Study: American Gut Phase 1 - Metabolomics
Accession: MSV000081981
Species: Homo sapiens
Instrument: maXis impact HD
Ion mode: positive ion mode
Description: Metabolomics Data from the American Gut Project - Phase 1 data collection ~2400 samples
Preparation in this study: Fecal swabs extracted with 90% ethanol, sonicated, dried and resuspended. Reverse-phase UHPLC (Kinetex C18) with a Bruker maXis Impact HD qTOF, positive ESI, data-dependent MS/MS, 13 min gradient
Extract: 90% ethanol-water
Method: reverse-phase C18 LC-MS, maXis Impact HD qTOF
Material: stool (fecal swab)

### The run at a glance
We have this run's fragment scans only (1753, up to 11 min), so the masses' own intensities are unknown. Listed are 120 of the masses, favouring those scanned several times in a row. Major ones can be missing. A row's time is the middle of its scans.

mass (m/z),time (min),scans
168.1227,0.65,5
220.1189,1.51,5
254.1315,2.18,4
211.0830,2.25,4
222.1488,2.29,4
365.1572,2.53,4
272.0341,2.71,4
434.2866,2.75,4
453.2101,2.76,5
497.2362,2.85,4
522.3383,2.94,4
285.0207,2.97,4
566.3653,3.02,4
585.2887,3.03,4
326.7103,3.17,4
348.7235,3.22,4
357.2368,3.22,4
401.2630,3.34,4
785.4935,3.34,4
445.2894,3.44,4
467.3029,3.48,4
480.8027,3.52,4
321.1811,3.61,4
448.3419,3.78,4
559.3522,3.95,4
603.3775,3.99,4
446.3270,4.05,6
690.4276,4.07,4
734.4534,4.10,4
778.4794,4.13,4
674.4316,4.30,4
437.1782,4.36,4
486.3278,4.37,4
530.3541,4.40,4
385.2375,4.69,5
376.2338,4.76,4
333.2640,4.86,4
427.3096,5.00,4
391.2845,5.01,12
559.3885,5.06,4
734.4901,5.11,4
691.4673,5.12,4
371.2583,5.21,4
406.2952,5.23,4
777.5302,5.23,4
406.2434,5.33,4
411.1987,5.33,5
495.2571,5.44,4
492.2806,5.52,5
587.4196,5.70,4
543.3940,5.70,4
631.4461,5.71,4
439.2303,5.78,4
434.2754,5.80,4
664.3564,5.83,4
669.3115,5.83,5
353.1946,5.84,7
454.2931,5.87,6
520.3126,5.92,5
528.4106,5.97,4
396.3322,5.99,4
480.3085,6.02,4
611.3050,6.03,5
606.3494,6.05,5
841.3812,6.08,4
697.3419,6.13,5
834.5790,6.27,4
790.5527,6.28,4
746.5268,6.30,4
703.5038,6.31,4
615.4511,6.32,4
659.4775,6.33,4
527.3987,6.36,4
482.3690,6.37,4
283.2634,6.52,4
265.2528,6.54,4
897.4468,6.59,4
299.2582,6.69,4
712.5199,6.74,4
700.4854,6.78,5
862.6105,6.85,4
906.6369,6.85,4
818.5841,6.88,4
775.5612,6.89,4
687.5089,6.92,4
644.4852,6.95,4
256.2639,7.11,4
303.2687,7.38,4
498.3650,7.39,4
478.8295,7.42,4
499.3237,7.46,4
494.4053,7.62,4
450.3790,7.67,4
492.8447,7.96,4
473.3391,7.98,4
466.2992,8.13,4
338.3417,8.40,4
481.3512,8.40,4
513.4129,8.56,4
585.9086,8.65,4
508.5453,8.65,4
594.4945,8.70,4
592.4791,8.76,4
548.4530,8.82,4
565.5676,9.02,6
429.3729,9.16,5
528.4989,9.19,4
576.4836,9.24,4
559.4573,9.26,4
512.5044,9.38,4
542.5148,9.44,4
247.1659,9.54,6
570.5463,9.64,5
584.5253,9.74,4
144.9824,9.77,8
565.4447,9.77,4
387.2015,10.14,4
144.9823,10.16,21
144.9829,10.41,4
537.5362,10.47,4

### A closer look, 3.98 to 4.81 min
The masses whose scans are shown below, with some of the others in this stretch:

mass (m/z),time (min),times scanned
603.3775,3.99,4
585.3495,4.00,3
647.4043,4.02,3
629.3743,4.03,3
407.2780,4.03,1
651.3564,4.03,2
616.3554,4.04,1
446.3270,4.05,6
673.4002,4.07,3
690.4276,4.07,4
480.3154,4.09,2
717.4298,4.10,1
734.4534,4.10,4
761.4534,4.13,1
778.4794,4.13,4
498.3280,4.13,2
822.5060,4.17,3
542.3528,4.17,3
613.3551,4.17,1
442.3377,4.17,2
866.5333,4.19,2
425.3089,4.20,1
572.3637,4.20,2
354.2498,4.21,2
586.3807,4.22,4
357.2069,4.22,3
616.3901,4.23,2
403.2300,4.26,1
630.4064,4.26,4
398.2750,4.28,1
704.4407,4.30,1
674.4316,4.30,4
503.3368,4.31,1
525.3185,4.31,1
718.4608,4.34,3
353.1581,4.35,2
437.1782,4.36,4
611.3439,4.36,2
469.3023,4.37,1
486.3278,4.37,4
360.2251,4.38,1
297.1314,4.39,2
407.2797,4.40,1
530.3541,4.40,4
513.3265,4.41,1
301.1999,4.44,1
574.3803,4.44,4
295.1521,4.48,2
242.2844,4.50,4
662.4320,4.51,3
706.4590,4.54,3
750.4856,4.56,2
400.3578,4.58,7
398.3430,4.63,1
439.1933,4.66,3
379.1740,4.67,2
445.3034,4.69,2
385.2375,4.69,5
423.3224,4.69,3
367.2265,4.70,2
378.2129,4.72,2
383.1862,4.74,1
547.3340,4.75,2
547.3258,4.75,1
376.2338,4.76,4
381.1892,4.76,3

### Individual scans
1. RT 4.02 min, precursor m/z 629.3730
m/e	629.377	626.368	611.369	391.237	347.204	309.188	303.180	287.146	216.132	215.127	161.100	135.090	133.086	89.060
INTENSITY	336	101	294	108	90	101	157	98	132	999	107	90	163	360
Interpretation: Tentative composition C29H57O14+. A better scan would help confirm this. Estimated probability 0.73.
Possible structures for C29H56O14 [M+H]+ (probability): C#CCOCCOCCOCCOCCOCCOCCOCCOCCOCCOCCOCCOCCOCCO: 24% | not listed: 76%
Annotated peaks: 629.377 = C29H57O14+ (precursor) | 347.204 = C17H31O7+ | 303.180 = C15H27O6+ | 215.127 = C11H19O4+ | 89.060 = C4H9O2+

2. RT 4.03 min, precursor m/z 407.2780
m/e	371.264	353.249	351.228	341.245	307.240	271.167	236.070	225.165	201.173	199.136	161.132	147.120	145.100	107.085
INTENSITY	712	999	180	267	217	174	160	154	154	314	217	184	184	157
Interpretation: Tentative composition C24H39O5+.

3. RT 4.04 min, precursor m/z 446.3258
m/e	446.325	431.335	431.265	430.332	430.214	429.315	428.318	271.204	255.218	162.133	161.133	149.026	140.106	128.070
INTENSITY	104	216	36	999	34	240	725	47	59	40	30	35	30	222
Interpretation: The ion is C27H44NO4+. A better scan would help confirm this.

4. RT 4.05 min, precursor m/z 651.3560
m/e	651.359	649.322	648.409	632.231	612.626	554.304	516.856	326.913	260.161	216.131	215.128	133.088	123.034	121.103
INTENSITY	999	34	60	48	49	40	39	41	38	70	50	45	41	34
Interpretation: The ion is C29H56NaO14+. This ion alone may not settle the call.

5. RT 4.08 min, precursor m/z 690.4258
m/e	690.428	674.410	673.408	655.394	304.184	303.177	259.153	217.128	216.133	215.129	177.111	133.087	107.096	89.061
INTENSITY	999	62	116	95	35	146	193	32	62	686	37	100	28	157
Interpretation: Tentative composition C31H64NO15+. This ion alone may not settle the call. Estimated probability 0.73.
Annotated peaks: 690.428 = C31H64NO15+ (precursor) | 259.153 = C13H23O5+ | 215.129 = C14H17NO+•

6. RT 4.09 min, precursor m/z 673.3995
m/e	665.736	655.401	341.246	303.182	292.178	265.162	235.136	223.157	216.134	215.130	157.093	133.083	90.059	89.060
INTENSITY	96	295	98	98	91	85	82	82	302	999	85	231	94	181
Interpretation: Tentative composition C31H61O15+. A better scan would help confirm this. Much of the strong signal is not assigned to this ion.

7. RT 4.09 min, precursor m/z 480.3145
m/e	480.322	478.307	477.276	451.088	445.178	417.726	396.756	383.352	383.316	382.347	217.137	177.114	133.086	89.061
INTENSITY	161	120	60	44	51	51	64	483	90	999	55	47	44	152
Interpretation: Tentative composition C27H46NO4S+. Estimated probability 0.73. Class: Steroids and steroid derivatives. A better scan would help confirm this.
Annotated peaks: 383.316 = C23H43O4+ (C4H3NS lost) | 382.347 = C27H44N+ (H2O4S lost)

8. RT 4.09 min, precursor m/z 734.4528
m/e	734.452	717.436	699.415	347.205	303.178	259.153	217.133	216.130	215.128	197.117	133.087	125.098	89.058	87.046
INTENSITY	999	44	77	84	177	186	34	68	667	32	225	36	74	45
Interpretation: Likely formula C33H64O16 ([M+NH4]+, ion C33H68NO16+). Estimated probability 0.82.
Annotated peaks: 734.452 = C33H68NO16+ (precursor) | 699.415 = C33H63O15+ (H2O + NH3 lost) | 347.205 = C17H31O7+ | 303.178 = C15H27O6+ | 259.153 = C13H23O5+ | 215.128 = C11H19O4+ | 197.117 = C11H17O3+

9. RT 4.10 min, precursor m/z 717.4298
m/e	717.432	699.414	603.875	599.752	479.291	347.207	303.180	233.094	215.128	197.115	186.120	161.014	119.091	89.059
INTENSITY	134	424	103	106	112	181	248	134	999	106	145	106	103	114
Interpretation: Appears at about the same time as scan 8, and together they fit one molecule, C33H64O16, as [M+NH4]+ there and [M+H]+ here. From this scan alone: By mass alone: 89.059 C4H9O2+.

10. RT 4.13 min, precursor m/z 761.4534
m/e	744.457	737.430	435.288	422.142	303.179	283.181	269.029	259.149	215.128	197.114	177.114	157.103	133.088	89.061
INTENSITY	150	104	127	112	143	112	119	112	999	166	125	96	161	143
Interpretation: Likely formula C35H68O17 ([M+H]+, ion C35H69O17+). A better scan would help confirm this. Estimated probability 0.86.
Possible structures for C35H68O17 [M+H]+ (probability): O=C(O)CCCCCCCC(=O)OCCOCCOCCOCCOCCOCCOCCOCCOCCOCCOCCOCCOCCO (in silico): 15% | not listed: 85%
Annotated peaks: 303.179 = C15H27O6+ | 269.029 = C11H9O8+ | 259.149 = C20H19+ | 215.128 = C11H19O4+

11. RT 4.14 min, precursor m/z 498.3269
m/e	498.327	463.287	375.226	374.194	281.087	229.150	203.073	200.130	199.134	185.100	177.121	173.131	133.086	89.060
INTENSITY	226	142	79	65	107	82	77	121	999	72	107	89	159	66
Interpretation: Tentative composition C23H48NO10+. A better scan would help confirm this.

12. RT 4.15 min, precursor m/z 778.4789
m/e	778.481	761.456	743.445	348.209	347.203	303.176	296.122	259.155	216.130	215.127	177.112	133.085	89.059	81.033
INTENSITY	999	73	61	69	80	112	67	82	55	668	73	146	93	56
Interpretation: Comes out with scan 10, and the two masses fit one molecule, C35H68O17, as [M+H]+ there and [M+NH4]+ here. So this ion is probably C35H72NO17+.
Possible structures for C35H68O17 [M+NH4]+ (probability): O=C(O)CCCCCCCC(=O)OCCOCCOCCOCCOCCOCCOCCOCCOCCOCCOCCOCCOCCO (in silico): 16% | not listed: 84%
Annotated peaks: 778.481 = C35H72NO17+ (precursor) | 761.456 = C35H69O17+ (NH3 lost) | 743.445 = C35H67O16+ (H2O + NH3 lost) | 348.209 = C24H28O2+• | 303.176 = C22H23O+ | 259.155 = C16H21NO2+• | 215.127 = C11H19O4+ | 177.112 = C8H17O4+ | 89.059 = C4H9O2+ | 81.033 = C5H5O+

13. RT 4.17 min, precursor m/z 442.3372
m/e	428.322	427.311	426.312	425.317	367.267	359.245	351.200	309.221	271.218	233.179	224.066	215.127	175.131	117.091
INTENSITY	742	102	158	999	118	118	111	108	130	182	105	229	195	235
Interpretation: Tentative composition C21H48NO8+. A better scan would help confirm this.

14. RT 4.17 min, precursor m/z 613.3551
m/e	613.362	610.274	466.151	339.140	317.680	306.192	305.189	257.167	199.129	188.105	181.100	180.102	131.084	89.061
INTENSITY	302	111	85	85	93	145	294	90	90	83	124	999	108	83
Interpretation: Tentative composition C33H49N4O7+. A better scan would help confirm this. Estimated probability 0.72.
Annotated peaks: 613.362 = C33H49N4O7+ (precursor) | 305.189 = C22H25O+ | 180.102 = C10H14NO2+

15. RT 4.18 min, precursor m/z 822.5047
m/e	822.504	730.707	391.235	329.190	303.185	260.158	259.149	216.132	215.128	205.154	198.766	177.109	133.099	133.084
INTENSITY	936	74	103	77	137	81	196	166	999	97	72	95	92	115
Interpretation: Likely formula C37H72O18 ([M+NH4]+, ion C37H76NO18+). A better scan would help confirm this. Estimated probability 0.86.
Possible structures for C37H72O18 [M+NH4]+ (probability): O=C(O)CCCCCCCC(=O)OCCOCCOCCOCCOCCOCCOCCOCCOCCOCCOCCOCCOCCOCCO (in silico): 16% | not listed: 84%
Annotated peaks: 822.504 = C37H76NO18+ (precursor) | 391.235 = C22H33NO5+• | 329.190 = C24H25O+ | 259.149 = C20H19+ | 215.128 = C11H19O4+

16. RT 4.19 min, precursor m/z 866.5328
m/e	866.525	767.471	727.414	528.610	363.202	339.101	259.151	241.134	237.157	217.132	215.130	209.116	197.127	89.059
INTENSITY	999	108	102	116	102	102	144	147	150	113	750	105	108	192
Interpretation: Tentative composition C39H80NO19+. A better scan would help confirm this. Estimated probability 0.79.
Annotated peaks: 866.525 = C39H80NO19+ (precursor) | 363.202 = C17H31O8+ | 339.101 = C23H15O3+ | 215.130 = C14H17NO+• | 209.116 = C12H17O3+ | 89.059 = C4H9O2+

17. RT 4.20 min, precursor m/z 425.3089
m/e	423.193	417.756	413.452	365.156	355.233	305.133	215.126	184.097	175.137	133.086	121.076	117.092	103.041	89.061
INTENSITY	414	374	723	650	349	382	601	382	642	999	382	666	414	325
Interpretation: Tentative composition C21H45O8+. A better scan would help confirm this.

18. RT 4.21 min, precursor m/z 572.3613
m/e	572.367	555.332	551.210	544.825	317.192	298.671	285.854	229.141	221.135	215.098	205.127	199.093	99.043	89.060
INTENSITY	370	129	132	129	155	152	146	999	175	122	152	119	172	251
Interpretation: Tentative composition C26H54NO12+. A better scan would help confirm this. Much of the strong signal is not assigned to this ion.

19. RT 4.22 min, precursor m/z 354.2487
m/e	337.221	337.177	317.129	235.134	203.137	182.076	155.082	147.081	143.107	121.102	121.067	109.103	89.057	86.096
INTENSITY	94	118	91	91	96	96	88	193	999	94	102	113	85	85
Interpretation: Likely formula C16H32O7 ([M+NH4]+, ion C16H36NO7+). A better scan would help confirm this. Estimated probability 0.76.
Annotated peaks: 337.221 = C16H33O7+ (NH3 lost) | 147.081 = C10H11O+ | 143.107 = C8H15O2+

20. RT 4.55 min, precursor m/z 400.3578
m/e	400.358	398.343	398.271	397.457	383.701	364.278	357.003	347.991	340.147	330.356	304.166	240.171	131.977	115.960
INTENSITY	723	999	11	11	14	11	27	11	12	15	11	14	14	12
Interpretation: The ion is C27H46NO+. A better scan would help confirm this.

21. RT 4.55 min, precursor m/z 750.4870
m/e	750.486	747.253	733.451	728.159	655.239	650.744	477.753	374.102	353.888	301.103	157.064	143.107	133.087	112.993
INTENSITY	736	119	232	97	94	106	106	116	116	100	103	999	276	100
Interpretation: Tentative composition C34H72NO16+. A better scan would help confirm this.

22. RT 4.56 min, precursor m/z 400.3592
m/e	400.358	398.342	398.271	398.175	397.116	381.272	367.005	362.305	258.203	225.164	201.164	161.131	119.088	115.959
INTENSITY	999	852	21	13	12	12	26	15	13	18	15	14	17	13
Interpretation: The ion is C27H46NO+. A better scan would help confirm this.

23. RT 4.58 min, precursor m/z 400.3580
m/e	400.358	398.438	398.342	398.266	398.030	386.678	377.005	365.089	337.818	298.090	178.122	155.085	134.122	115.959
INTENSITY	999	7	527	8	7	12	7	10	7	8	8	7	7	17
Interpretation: The ion is C27H46NO+. A better scan would help confirm this.

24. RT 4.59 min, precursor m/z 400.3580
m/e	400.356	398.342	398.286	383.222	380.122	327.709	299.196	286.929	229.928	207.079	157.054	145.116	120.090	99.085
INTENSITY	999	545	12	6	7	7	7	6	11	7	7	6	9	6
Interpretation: The ion is C27H46NO+. A better scan would help confirm this.

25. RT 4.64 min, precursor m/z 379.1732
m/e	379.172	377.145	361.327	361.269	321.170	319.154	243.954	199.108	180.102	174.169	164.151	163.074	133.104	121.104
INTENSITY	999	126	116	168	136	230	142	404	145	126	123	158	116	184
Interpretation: Tentative composition C20H27O7+. A better scan would help confirm this.

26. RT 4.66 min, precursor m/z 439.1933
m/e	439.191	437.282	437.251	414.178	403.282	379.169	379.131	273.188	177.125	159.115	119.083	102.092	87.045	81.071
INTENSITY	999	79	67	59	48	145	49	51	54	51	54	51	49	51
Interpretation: Tentative composition C20H32NaO9+. A better scan would help confirm this.

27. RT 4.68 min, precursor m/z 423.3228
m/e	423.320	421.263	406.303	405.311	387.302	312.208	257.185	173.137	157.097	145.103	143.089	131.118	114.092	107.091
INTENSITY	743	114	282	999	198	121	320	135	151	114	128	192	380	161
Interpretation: Tentative composition C24H43N2O4+. Estimated probability 0.58.
Annotated peaks: 423.320 = C24H43N2O4+ (precursor) | 405.311 = C24H41N2O3+ (H2O lost) | 387.302 = C24H39N2O2+ (2 H2O lost) | 312.208 = C21H28O2+• | 257.185 = C13H25N2O3+ | 157.097 = C7H13N2O2+ | 131.118 = C6H15N2O+ | 114.092 = C6H12NO+

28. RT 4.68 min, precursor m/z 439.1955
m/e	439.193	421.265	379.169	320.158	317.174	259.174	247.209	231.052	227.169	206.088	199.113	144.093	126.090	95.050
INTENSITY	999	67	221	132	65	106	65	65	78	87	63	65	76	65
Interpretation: Tentative composition C20H32NaO9+. A better scan would help confirm this.

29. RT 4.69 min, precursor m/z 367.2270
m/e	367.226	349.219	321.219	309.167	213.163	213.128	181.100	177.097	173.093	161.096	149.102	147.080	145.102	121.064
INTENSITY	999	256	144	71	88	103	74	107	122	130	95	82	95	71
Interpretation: Tentative composition C24H31O3+.

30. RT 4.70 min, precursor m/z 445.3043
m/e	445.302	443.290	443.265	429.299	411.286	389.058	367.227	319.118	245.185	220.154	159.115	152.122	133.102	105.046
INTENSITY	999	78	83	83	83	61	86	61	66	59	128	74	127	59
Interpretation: Tentative composition C24H42N2NaO4+. This ion alone may not settle the call.

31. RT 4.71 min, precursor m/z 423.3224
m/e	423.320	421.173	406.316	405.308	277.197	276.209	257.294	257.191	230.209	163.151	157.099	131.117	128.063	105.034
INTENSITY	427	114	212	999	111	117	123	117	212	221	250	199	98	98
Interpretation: Tentative composition C24H43N2O4+. A better scan would help confirm this.

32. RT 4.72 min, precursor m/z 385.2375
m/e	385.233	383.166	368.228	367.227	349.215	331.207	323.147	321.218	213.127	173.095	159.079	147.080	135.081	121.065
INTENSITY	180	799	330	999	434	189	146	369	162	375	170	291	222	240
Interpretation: Tentative composition C24H33O4+. A better scan would help confirm this.

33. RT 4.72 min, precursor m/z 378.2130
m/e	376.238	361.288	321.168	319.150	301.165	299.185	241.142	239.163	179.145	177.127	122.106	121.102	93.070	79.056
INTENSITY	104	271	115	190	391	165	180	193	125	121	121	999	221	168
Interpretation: The ion is C17H32NO8+. A better scan would help confirm this. Estimated probability 0.94.
Annotated peaks: 301.165 = C15H25O6+ (C2H7NO2 lost) | 299.185 = C16H27O5+ (CH5NO3 lost) | 241.142 = C13H21O4+ | 239.163 = C14H23O3+ | 177.127 = C12H17O+ | 121.102 = C9H13+ | 93.070 = C7H9+

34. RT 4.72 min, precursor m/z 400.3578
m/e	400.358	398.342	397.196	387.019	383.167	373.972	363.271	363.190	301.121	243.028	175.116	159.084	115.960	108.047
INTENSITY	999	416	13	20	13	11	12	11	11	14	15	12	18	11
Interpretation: The ion is C27H46NO+. A better scan would help confirm this.

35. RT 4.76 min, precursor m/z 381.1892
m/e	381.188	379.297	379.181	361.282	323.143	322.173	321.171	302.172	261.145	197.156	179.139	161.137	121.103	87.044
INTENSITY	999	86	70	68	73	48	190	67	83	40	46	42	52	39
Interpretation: Tentative composition C18H30NaO7+. A better scan would help confirm this.

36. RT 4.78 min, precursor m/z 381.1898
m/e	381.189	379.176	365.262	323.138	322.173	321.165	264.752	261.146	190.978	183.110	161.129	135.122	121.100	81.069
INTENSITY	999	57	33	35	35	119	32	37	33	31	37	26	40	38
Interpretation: Tentative composition C18H30NaO7+. A better scan would help confirm this.

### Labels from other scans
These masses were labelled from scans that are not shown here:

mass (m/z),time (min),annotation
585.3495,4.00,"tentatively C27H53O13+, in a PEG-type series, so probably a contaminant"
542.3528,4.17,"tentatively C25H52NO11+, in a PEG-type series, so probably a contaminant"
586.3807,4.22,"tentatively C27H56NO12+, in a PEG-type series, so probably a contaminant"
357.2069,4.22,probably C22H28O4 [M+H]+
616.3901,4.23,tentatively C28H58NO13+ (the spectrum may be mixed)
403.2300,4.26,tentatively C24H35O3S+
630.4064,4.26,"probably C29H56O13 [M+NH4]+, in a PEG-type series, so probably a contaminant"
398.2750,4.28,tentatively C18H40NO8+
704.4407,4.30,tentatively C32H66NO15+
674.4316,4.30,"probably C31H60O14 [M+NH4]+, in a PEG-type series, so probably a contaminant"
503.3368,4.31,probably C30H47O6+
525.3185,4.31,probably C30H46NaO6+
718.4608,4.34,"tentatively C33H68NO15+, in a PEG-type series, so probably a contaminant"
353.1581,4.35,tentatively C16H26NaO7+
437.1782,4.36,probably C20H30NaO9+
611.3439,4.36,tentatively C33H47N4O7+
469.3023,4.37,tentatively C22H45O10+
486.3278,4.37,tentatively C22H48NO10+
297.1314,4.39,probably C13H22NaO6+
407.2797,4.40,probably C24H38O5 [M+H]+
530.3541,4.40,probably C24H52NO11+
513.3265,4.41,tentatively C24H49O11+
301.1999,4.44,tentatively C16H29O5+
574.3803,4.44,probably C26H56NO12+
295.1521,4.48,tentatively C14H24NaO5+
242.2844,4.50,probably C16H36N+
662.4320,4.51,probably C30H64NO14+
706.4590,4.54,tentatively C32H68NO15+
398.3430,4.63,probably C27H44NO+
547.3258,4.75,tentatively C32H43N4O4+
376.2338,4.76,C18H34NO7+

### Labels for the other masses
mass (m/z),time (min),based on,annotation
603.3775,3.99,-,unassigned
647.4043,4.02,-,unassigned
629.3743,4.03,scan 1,"tentatively C29H57O14+, in a PEG-type series, so probably a contaminant"
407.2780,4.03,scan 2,tentatively C24H39O5+
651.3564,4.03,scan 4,probably C29H56NaO14+
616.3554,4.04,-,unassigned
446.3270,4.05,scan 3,probably C27H44NO4+
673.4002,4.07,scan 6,"tentatively C31H61O15+ (the spectrum may be mixed), in a PEG-type series, so probably a contaminant"
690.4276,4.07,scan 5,"tentatively C31H64NO15+, in a PEG-type series, so probably a contaminant"
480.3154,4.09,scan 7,tentatively C27H46NO4S+
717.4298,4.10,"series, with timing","probably [M+H]+ of the molecule that gives 734.4534 (C33H64O16), in a PEG-type series, so probably a contaminant"
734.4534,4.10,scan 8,"probably C33H64O16 [M+NH4]+, in a PEG-type series, so probably a contaminant"
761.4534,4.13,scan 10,"probably C35H68O17 [M+H]+, in a PEG-type series, so probably a contaminant"
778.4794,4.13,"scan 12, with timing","probably [M+NH4]+ of the molecule that gives 761.4534 (C35H68O17), in a PEG-type series, so probably a contaminant"
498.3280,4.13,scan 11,"tentatively C23H48NO10+, in a PEG-type series, so probably a contaminant"
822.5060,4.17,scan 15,"probably C37H72O18 [M+NH4]+, in a PEG-type series, so probably a contaminant"
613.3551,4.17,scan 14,tentatively C33H49N4O7+
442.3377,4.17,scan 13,tentatively C21H48NO8+
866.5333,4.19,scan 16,"tentatively C39H80NO19+, in a PEG-type series, so probably a contaminant"
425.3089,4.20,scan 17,tentatively C21H45O8+
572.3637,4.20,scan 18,tentatively C26H54NO12+ (the spectrum may be mixed)
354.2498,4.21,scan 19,probably C16H32O7 [M+NH4]+
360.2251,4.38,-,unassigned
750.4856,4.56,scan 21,tentatively C34H72NO16+
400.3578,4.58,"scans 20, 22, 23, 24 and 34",probably C27H46NO+
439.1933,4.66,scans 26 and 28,tentatively C20H32NaO9+
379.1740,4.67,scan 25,tentatively C20H27O7+
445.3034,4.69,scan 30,tentatively C24H42N2NaO4+
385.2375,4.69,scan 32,tentatively C24H33O4+
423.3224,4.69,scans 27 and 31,tentatively C24H43N2O4+
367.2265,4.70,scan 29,tentatively C24H31O3+
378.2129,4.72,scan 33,probably C17H32NO8+
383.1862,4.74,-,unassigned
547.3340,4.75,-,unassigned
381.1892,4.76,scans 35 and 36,tentatively C18H30NaO7+

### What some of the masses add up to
- At 4.10 min, 2 masses probably come from one molecule, C33H64O16, in a PEG-type series, so probably a contaminant: 734.4534 [M+NH4]+ and 717.4298 [M+H]+.
- At 4.13 min, 2 masses probably come from one molecule, C35H68O17, in a PEG-type series, so probably a contaminant: 761.4534 [M+H]+ and 778.4794 [M+NH4]+.